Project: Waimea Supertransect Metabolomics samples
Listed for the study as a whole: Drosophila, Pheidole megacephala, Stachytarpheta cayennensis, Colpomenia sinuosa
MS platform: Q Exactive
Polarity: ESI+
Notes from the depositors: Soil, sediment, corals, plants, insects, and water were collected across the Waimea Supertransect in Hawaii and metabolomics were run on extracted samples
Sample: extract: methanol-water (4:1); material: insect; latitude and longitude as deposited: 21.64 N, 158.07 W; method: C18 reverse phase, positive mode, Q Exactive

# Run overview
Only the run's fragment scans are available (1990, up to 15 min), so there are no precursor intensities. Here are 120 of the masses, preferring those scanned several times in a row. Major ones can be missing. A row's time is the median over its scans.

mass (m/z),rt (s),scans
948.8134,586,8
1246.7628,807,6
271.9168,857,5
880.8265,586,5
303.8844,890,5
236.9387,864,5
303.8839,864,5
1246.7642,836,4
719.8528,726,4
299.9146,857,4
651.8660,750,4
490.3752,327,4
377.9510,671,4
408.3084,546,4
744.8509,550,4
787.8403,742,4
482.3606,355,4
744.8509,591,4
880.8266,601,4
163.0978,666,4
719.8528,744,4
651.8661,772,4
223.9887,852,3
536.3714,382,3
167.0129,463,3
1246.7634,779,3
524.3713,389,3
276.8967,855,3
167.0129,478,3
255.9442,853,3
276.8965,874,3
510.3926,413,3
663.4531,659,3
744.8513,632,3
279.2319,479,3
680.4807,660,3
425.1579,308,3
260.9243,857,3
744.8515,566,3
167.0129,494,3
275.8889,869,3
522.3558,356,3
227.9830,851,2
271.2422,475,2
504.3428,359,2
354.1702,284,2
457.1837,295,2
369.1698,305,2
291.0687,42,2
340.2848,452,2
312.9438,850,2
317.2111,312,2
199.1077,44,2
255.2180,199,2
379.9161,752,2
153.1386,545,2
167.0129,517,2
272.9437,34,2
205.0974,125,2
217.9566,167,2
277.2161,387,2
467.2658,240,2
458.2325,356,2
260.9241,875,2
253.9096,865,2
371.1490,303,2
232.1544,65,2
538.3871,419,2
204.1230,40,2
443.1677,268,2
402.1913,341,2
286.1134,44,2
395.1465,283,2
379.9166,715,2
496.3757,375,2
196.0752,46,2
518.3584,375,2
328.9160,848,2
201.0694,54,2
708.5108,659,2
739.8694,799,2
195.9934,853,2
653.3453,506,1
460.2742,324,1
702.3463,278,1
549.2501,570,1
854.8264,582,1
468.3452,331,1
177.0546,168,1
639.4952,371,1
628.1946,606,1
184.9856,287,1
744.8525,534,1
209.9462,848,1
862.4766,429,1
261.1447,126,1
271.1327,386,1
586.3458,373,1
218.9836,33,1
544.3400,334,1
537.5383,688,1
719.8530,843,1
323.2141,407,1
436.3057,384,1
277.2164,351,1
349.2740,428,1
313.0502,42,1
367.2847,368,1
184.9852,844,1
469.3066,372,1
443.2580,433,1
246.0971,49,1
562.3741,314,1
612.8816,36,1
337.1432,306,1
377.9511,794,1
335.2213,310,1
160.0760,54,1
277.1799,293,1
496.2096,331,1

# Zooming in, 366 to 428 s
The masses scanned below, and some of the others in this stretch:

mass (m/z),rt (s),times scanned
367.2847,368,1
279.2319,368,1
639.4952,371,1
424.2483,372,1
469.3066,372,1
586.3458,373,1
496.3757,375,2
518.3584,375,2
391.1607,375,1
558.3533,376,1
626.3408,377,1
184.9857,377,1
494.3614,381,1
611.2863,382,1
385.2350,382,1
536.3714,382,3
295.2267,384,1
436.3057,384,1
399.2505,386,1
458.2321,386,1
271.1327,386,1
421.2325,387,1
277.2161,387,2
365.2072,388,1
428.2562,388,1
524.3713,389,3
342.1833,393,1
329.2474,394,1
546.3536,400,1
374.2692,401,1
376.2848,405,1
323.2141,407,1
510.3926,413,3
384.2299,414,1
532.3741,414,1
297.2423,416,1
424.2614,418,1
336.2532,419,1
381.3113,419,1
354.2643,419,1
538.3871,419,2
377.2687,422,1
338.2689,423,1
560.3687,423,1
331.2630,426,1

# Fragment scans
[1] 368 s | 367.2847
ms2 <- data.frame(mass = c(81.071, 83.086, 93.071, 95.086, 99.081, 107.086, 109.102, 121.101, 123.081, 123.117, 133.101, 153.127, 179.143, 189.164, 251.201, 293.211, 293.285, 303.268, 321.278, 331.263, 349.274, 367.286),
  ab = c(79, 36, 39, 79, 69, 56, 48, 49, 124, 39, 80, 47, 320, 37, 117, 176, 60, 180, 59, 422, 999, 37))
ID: C22H39O4+; most likely C22H38O4 as [M+H]+. No structure assigned.
Peaks:
- m/z 367.286 C22H39O4+ (precursor)
- m/z 349.274 C22H37O3+ loss of H2O
- m/z 331.263 C22H35O2+ loss of 2 H2O
- m/z 321.278 C21H37O2+ loss of CH2O2
- m/z 303.268 C21H35O+ loss of CH2O2 + H2O
- m/z 293.285 C20H37O+ loss of C2H2O3
- m/z 293.211 C18H29O3+ loss of C4H10O
- m/z 251.201 C16H27O2+
- m/z 179.143 C12H19O+
- m/z 153.127 C10H17O+
- m/z 133.101 C10H13+
- m/z 123.081 C8H11O+
- m/z 121.101 C9H13+
- m/z 109.102 C8H13+
- m/z 107.086 C8H11+
- m/z 99.081 C6H11O+
- m/z 95.086 C7H11+
- m/z 81.071 C6H9+

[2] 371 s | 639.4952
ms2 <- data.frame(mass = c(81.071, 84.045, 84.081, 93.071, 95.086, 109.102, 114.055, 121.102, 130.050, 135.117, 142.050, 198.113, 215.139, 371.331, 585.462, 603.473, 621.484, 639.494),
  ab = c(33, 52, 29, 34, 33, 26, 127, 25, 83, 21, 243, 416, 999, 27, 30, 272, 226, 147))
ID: Tentative formulas, best first: C36H67N2O7+, score 0.78. If right, neutral C36H66N2O7, [M+H]+. Under C36H67N2O7+: fragment formulas: 621.484 C36H65N2O6+, 603.473 C36H63N2O5+, 215.139 C10H19N2O3+, 198.113 C10H16NO3+, 142.050 C6H8NO3+, 130.050 C5H8NO3+, 114.055 C5H8NO2+, 84.045 C4H6NO+.

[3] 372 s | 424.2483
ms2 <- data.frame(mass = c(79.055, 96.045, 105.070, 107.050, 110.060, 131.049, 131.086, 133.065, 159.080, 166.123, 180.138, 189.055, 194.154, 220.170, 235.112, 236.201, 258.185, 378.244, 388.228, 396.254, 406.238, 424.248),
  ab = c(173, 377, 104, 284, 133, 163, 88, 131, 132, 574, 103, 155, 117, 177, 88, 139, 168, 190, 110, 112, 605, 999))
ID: The ion is C26H34NO4+.
Peaks:
- m/z 424.248 C26H34NO4+ (precursor)
- m/z 406.238 C26H32NO3+ loss of H2O
- m/z 396.254 C25H34NO3+ loss of CO
- m/z 388.228 C26H30NO2+ loss of 2 H2O
- m/z 378.244 C25H32NO2+ loss of CH2O2
- m/z 258.185 C17H24NO+
- m/z 236.201 C15H26NO+
- m/z 235.112 C17H15O+
- m/z 220.170 C14H22NO+
- m/z 194.154 C12H20NO+
- m/z 189.055 C11H9O3+
- m/z 180.138 C11H18NO+
- m/z 166.123 C10H16NO+
- m/z 159.080 C11H11O+
- m/z 133.065 C9H9O+
- m/z 131.086 C10H11+
- m/z 131.049 C9H7O+
- m/z 110.060 C6H8NO+
- m/z 107.050 C7H7O+
- m/z 105.070 C8H9+
- m/z 96.045 C5H6NO+
- m/z 79.055 C6H7+

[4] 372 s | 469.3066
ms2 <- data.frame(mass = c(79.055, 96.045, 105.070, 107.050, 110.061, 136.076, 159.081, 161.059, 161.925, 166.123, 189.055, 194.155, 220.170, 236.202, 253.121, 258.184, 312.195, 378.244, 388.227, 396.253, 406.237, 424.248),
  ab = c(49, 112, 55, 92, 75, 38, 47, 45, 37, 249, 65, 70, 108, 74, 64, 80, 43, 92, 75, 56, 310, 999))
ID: Ion formula probably C28H41N2O4+.
Peaks:
- m/z 424.248 C26H34NO4+ loss of C2H7N
- m/z 406.237 C26H32NO3+
- m/z 396.253 C25H34NO3+ loss of C3H7NO
- m/z 388.227 C26H30NO2+
- m/z 378.244 C25H32NO2+ loss of C3H9NO2
- m/z 312.195 C20H26NO2+
- m/z 236.202 C15H26NO+
- m/z 220.170 C14H22NO+
- m/z 194.155 C12H20NO+
- m/z 189.055 C11H9O3+
- m/z 166.123 C10H16NO+
- m/z 161.059 C10H9O2+
- m/z 159.081 C11H11O+
- m/z 110.061 C6H8NO+
- m/z 107.050 C7H7O+
- m/z 105.070 C8H9+
- m/z 96.045 C5H6NO+
- m/z 79.055 C6H7+

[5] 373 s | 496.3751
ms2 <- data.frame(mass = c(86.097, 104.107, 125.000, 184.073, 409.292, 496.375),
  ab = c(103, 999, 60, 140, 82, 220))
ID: Likely the lipid LPC O-17:0 (C25H54NO6P, [M+H]+).
Peaks:
- m/z 496.375 C25H55NO6P+ (precursor)
- m/z 184.073 C5H15NO4P+
- m/z 125.000 C2H6O4P+
- m/z 104.107 C5H14NO+
- m/z 86.097 C5H12N+

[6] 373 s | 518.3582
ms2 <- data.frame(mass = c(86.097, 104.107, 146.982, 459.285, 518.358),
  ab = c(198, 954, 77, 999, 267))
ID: Elutes with scan 5, and together they fit one molecule, C25H54NO6P, as [M+H]+ there and [M+Na]+ here. Likely the lipid LPC O-17:0 (C25H54NO6P, [M+Na]+).
Peaks:
- m/z 518.358 C25H54NNaO6P+ (precursor)
- m/z 459.285 C22H45NaO6P+ loss of C3H9N
- m/z 146.982 C2H5NaO4P+
- m/z 104.107 C5H14NO+
- m/z 86.097 C5H12N+

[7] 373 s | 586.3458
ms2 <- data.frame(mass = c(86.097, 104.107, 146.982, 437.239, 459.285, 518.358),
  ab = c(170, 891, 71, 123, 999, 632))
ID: Tentative formulas, best first: C30H49N3NaO7+, score 0.09.

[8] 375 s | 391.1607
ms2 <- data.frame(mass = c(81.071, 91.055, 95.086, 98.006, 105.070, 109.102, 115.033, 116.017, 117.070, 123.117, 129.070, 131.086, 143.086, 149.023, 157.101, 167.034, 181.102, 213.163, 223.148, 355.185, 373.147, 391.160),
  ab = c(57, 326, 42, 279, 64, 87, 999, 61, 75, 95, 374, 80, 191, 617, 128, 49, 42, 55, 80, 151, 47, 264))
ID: C21H28ClN2OS+; most likely C21H27ClN2OS as [M+H]+. No structure assigned.
Peaks:
- m/z 391.160 C21H28ClN2OS+ (precursor)
- m/z 355.185 C21H27N2OS+ loss of HCl
- m/z 223.148 C17H19+
- m/z 181.102 C14H13+
- m/z 157.101 C12H13+
- m/z 143.086 C11H11+
- m/z 131.086 C10H11+
- m/z 129.070 C10H9+
- m/z 123.117 C9H15+
- m/z 117.070 C9H9+
- m/z 116.017 C4H6NOS+
- m/z 115.033 C4H7N2S+
- m/z 109.102 C8H13+
- m/z 105.070 C8H9+
- m/z 98.006 C4H4NS+
- m/z 95.086 C7H11+
- m/z 91.055 C7H7+
- m/z 81.071 C6H9+

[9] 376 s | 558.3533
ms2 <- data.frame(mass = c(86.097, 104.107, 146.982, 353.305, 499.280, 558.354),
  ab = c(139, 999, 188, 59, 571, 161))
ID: The ion is C27H54NNaO7P+. Class: Glycerophospholipids.
Peaks:
- m/z 558.354 C27H54NNaO7P+ (precursor)
- m/z 499.280 C24H45NaO7P+ loss of C3H9N
- m/z 353.305 C22H41O3+
- m/z 146.982 C2H5NaO4P+
- m/z 104.107 C5H14NO+
- m/z 86.097 C5H12N+

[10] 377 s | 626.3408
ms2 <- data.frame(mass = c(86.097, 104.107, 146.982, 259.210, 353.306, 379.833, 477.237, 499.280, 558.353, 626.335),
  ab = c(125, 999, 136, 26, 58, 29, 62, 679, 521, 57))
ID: Not annotated.

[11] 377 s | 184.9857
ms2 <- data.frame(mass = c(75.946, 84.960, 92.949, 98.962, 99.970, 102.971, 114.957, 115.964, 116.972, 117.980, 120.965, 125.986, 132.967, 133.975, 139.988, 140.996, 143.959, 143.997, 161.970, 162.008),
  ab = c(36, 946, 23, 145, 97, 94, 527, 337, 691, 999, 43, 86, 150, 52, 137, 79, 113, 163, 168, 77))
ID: Likely inorganic or metal-containing ion.

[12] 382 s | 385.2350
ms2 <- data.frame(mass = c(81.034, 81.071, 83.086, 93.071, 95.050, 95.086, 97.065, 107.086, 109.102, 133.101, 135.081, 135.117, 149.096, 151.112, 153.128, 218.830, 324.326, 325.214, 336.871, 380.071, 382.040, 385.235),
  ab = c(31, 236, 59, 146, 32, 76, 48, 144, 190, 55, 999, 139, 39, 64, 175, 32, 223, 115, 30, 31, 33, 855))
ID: Neutral losses: C2H4O2 to 325.214. Tentative formulas, best first: C17H38O7P+, score 0.30; C22H34NaO4+, score 0.09.

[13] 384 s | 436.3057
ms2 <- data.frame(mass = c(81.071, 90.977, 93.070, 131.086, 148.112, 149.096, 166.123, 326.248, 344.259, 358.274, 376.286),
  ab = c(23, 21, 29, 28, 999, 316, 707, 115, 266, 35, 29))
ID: The ion is C25H42NO5+.
Peaks:
- m/z 344.259 C22H34NO2+ loss of C3H8O3
- m/z 326.248 C22H32NO+
- m/z 166.123 C10H16NO+
- m/z 149.096 C10H13O+
- m/z 148.112 C10H14N+

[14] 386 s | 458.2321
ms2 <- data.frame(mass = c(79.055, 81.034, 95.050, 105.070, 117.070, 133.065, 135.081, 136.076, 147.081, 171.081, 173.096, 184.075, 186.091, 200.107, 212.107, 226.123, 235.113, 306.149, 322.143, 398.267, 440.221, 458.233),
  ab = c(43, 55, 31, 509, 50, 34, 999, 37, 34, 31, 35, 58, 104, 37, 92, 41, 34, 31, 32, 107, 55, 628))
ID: Ion formula probably C29H32NO4+.
Peaks:
- m/z 458.233 C29H32NO4+ (precursor)
- m/z 440.221 C29H30NO3+ loss of H2O
- m/z 226.123 C15H16NO+
- m/z 212.107 C14H14NO+
- m/z 186.091 C12H12NO+
- m/z 184.075 C12H10NO+
- m/z 135.081 C9H11O+
- m/z 117.070 C9H9+
- m/z 105.070 C8H9+
- m/z 81.034 C5H5O+
- m/z 79.055 C6H7+

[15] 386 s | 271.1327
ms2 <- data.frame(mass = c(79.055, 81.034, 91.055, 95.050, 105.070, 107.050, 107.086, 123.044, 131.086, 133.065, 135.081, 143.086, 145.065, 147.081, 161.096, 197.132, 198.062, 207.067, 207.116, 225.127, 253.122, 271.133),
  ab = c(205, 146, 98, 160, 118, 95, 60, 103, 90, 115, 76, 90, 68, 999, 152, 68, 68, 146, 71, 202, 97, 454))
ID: The ion is C17H19O3+.
Peaks:
- m/z 271.133 C17H19O3+ (precursor)
- m/z 253.122 C17H17O2+ loss of H2O
- m/z 225.127 C16H17O+ loss of CH2O2
- m/z 197.132 C15H17+ loss of C2H2O3
- m/z 161.096 C11H13O+
- m/z 147.081 C10H11O+
- m/z 145.065 C10H9O+
- m/z 143.086 C11H11+
- m/z 135.081 C9H11O+
- m/z 133.065 C9H9O+
- m/z 131.086 C10H11+
- m/z 123.044 C7H7O2+
- m/z 107.086 C8H11+
- m/z 107.050 C7H7O+
- m/z 105.070 C8H9+
- m/z 95.050 C6H7O+
- m/z 91.055 C7H7+
- m/z 81.034 C5H5O+
- m/z 79.055 C6H7+

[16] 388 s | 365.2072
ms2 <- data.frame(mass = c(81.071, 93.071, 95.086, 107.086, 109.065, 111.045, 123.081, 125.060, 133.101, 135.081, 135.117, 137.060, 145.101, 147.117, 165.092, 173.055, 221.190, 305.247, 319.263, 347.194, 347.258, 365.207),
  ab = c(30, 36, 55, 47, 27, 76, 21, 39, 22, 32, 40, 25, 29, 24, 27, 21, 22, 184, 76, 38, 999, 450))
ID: Ion formula probably C22H30NaO3+. This ion alone may not settle the call.

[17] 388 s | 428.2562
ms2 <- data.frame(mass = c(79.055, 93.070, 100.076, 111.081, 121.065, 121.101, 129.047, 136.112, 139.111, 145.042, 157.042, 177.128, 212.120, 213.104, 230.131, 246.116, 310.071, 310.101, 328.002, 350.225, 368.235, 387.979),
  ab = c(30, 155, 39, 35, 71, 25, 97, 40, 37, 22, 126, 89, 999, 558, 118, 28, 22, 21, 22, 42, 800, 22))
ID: Neutral losses: C2H4O2 to 368.235. Tentative formulas, best first: C22H39NO5P+, score 0.79. If right, neutral C22H38NO5P, [M+H]+. Under C22H39NO5P+: fragments: 368.235 C20H35NO3P+, 177.128 C12H17O+, 136.112 C9H14N+, 121.065 C8H9O+, 93.070 C7H9+.

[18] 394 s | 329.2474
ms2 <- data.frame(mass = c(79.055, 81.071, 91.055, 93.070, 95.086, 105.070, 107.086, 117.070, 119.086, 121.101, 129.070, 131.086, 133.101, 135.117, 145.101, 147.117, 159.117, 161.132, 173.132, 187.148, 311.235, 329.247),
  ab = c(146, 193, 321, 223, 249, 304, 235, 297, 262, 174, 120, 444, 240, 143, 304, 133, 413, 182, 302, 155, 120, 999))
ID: FA 22:6, C22H32O2, [M+H]+ (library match). Belongs to fatty acid.
Peaks:
- m/z 329.247 C22H33O2+ (precursor)
- m/z 187.148 C14H19+
- m/z 173.132 C13H17+
- m/z 161.132 C12H17+
- m/z 159.117 C12H15+
- m/z 147.117 C11H15+
- m/z 145.101 C11H13+
- m/z 135.117 C10H15+
- m/z 133.101 C10H13+
- m/z 131.086 C10H11+
- m/z 129.070 C10H9+
- m/z 121.101 C9H13+
- m/z 119.086 C9H11+
- m/z 117.070 C9H9+
- m/z 107.086 C8H11+
- m/z 105.070 C8H9+
- m/z 95.086 C7H11+
- m/z 93.070 C7H9+
- m/z 91.055 C7H7+
- m/z 81.071 C6H9+
- m/z 79.055 C6H7+

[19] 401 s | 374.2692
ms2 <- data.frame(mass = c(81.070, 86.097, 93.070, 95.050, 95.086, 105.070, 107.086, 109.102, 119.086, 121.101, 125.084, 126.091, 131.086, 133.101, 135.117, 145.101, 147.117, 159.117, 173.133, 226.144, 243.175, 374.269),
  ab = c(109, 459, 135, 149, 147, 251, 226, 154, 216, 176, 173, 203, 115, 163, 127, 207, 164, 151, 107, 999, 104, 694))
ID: C23H36NO3+; most likely C23H35NO3 as [M+H]+. No structure assigned.
Peaks:
- m/z 374.269 C23H36NO3+ (precursor)
- m/z 243.175 C17H23O+
- m/z 226.144 C12H20NO3+
- m/z 173.133 C13H17+
- m/z 159.117 C12H15+
- m/z 147.117 C11H15+
- m/z 145.101 C11H13+
- m/z 135.117 C10H15+
- m/z 133.101 C10H13+
- m/z 131.086 C10H11+
- m/z 126.091 C7H12NO+
- m/z 121.101 C9H13+
- m/z 119.086 C9H11+
- m/z 109.102 C8H13+
- m/z 107.086 C8H11+
- m/z 105.070 C8H9+
- m/z 95.086 C7H11+
- m/z 95.050 C6H7O+
- m/z 93.070 C7H9+
- m/z 86.097 C5H12N+
- m/z 81.070 C6H9+

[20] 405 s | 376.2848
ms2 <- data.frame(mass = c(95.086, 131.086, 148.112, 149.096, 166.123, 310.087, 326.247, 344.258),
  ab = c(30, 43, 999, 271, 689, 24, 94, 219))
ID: The ion is C23H38NO3+.
Peaks:
- m/z 344.258 C22H34NO2+ loss of CH4O
- m/z 166.123 C10H16NO+
- m/z 149.096 C10H13O+
- m/z 148.112 C10H14N+
- m/z 131.086 C10H11+

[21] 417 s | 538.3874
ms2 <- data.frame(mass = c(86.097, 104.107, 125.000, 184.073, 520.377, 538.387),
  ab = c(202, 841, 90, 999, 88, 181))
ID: LPC 19:0, C27H56NO7P, [M+H]+; lysophosphatidylcholine by its class-specific fragments. Branching and the place of the chain on the backbone are not determined.
Peaks:
- m/z 538.387 C27H57NO7P+ (precursor)
- m/z 520.377 C27H55NO6P+ loss of H2O
- m/z 184.073 C5H15NO4P+
- m/z 125.000 C2H6O4P+
- m/z 104.107 C5H14NO+
- m/z 86.097 C5H12N+

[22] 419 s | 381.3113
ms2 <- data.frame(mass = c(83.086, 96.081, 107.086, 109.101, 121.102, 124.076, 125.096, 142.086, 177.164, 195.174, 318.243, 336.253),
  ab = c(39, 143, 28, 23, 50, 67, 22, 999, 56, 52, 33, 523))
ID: The ion is C22H41N2O3+.
Peaks:
- m/z 336.253 C20H34NO3+ loss of C2H7N
- m/z 195.174 C13H23O+
- m/z 177.164 C13H21+
- m/z 142.086 C7H12NO2+
- m/z 124.076 C7H10NO+
- m/z 121.102 C9H13+
- m/z 96.081 C6H10N+

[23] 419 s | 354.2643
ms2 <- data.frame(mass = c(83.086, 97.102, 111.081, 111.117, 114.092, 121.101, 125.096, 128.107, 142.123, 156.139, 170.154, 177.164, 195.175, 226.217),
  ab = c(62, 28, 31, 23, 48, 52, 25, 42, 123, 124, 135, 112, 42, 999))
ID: The ion is C20H36NO4+.
Peaks:
- m/z 226.217 C14H28NO+
- m/z 195.175 C13H23O+
- m/z 177.164 C13H21+
- m/z 170.154 C10H20NO+
- m/z 156.139 C9H18NO+
- m/z 142.123 C8H16NO+
- m/z 128.107 C7H14NO+
- m/z 121.101 C9H13+
- m/z 114.092 C6H12NO+
- m/z 83.086 C6H11+

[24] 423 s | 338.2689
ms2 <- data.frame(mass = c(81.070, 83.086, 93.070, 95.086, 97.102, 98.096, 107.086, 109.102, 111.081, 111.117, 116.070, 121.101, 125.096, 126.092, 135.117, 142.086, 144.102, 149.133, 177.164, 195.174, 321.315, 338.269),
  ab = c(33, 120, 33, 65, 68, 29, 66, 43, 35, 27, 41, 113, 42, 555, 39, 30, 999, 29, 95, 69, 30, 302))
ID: The ion is C20H36NO3+.
Peaks:
- m/z 338.269 C20H36NO3+ (precursor)
- m/z 195.174 C13H23O+
- m/z 177.164 C13H21+
- m/z 144.102 C7H14NO2+
- m/z 126.092 C7H12NO+
- m/z 125.096 C8H13O+
- m/z 121.101 C9H13+
- m/z 116.070 C5H10NO2+
- m/z 109.102 C8H13+
- m/z 107.086 C8H11+
- m/z 97.102 C7H13+
- m/z 95.086 C7H11+
- m/z 83.086 C6H11+

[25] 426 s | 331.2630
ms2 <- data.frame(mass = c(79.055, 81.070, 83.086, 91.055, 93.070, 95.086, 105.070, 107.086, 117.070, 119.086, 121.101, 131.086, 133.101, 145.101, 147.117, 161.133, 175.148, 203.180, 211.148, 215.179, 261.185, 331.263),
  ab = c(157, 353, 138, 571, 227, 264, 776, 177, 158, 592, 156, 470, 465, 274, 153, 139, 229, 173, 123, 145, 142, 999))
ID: The ion is C22H35O2+. Class: Fatty Acyls.
Peaks:
- m/z 331.263 C22H35O2+ (precursor)
- m/z 261.185 C17H25O2+ loss of C5H10
- m/z 215.179 C16H23+
- m/z 203.180 C15H23+
- m/z 175.148 C13H19+
- m/z 161.133 C12H17+
- m/z 147.117 C11H15+
- m/z 145.101 C11H13+
- m/z 133.101 C10H13+
- m/z 131.086 C10H11+
- m/z 121.101 C9H13+
- m/z 119.086 C9H11+
- m/z 117.070 C9H9+
- m/z 107.086 C8H11+
- m/z 105.070 C8H9+
- m/z 95.086 C7H11+
- m/z 93.070 C7H9+
- m/z 91.055 C7H7+
- m/z 83.086 C6H11+
- m/z 81.070 C6H9+
- m/z 79.055 C6H7+

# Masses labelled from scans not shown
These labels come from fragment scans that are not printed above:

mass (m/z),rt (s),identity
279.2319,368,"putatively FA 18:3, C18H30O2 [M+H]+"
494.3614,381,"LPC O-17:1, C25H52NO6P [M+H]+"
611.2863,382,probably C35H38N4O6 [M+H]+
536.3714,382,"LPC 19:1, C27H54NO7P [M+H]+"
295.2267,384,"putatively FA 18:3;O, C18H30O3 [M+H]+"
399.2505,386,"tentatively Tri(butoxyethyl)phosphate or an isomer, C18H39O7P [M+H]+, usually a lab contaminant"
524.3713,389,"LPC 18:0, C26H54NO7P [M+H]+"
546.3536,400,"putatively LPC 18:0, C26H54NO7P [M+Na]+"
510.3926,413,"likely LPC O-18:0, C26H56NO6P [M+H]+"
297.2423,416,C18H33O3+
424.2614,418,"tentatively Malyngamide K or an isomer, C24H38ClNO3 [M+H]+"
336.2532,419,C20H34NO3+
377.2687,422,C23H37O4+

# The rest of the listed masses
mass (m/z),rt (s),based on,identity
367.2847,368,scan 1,probably C22H38O4 [M+H]+
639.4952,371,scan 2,unknown
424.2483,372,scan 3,C26H34NO4+
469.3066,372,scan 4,tentatively C28H41N2O4+
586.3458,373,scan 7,unknown
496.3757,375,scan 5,"likely LPC O-17:0, C25H54NO6P [M+H]+"
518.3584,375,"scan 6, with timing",probably [M+Na]+ of the molecule that gives 496.3757 (likely LPC O-17:0)
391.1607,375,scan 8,probably C21H27ClN2OS [M+H]+
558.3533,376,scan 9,C27H54NNaO7P+
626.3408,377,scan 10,unknown
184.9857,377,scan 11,probably an inorganic or metal-containing ion
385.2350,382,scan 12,unknown
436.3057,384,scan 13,C25H42NO5+
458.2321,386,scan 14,tentatively C29H32NO4+
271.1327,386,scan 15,C17H19O3+
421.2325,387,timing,"probably [M+Na]+ of the molecule that gives 399.2505 (tentatively Tri(butoxyethyl)phosphate or an isomer), usually a lab contaminant"
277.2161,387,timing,probably [M+H-H2O]+ of the molecule that gives 295.2267 (putatively FA 18:3;O)
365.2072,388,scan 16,tentatively C22H30NaO3+
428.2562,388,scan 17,unknown
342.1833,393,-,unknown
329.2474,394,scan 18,"putatively FA 22:6, C22H32O2 [M+H]+"
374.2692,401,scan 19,probably C23H35NO3 [M+H]+
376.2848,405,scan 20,C23H38NO3+
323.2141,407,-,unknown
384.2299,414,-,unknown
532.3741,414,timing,probably [M+Na]+ of the molecule that gives 510.3926 (likely LPC O-18:0)
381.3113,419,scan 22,C22H41N2O3+
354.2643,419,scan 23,C20H36NO4+
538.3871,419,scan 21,"LPC 19:0, C27H56NO7P [M+H]+"
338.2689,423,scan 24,C20H36NO3+
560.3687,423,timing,probably [M+Na]+ of the molecule that gives 538.3871 (LPC 19:0)
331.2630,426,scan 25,C22H35O2+

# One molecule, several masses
- At 375 s, 2 masses probably come from one molecule, likely LPC O-17:0 (C25H54NO6P): 496.3757 [M+H]+ and 518.3584 [M+Na]+.
- At 384 s, 2 masses probably come from one molecule, putatively FA 18:3;O (C18H30O3): 295.2267 [M+H]+ and 277.2161 [M+H-H2O]+.
- At 386 s, 2 masses probably come from one molecule, tentatively Tri(butoxyethyl)phosphate or an isomer (C18H39O7P), usually a lab contaminant: 399.2505 [M+H]+ and 421.2325 [M+Na]+.
- At 413 s, 2 masses probably come from one molecule, likely LPC O-18:0 (C26H56NO6P): 510.3926 [M+H]+ and 532.3741 [M+Na]+.
- At 419 s, 2 masses probably come from one molecule, LPC 19:0 (C27H56NO7P): 538.3871 [M+H]+ and 560.3687 [M+Na]+.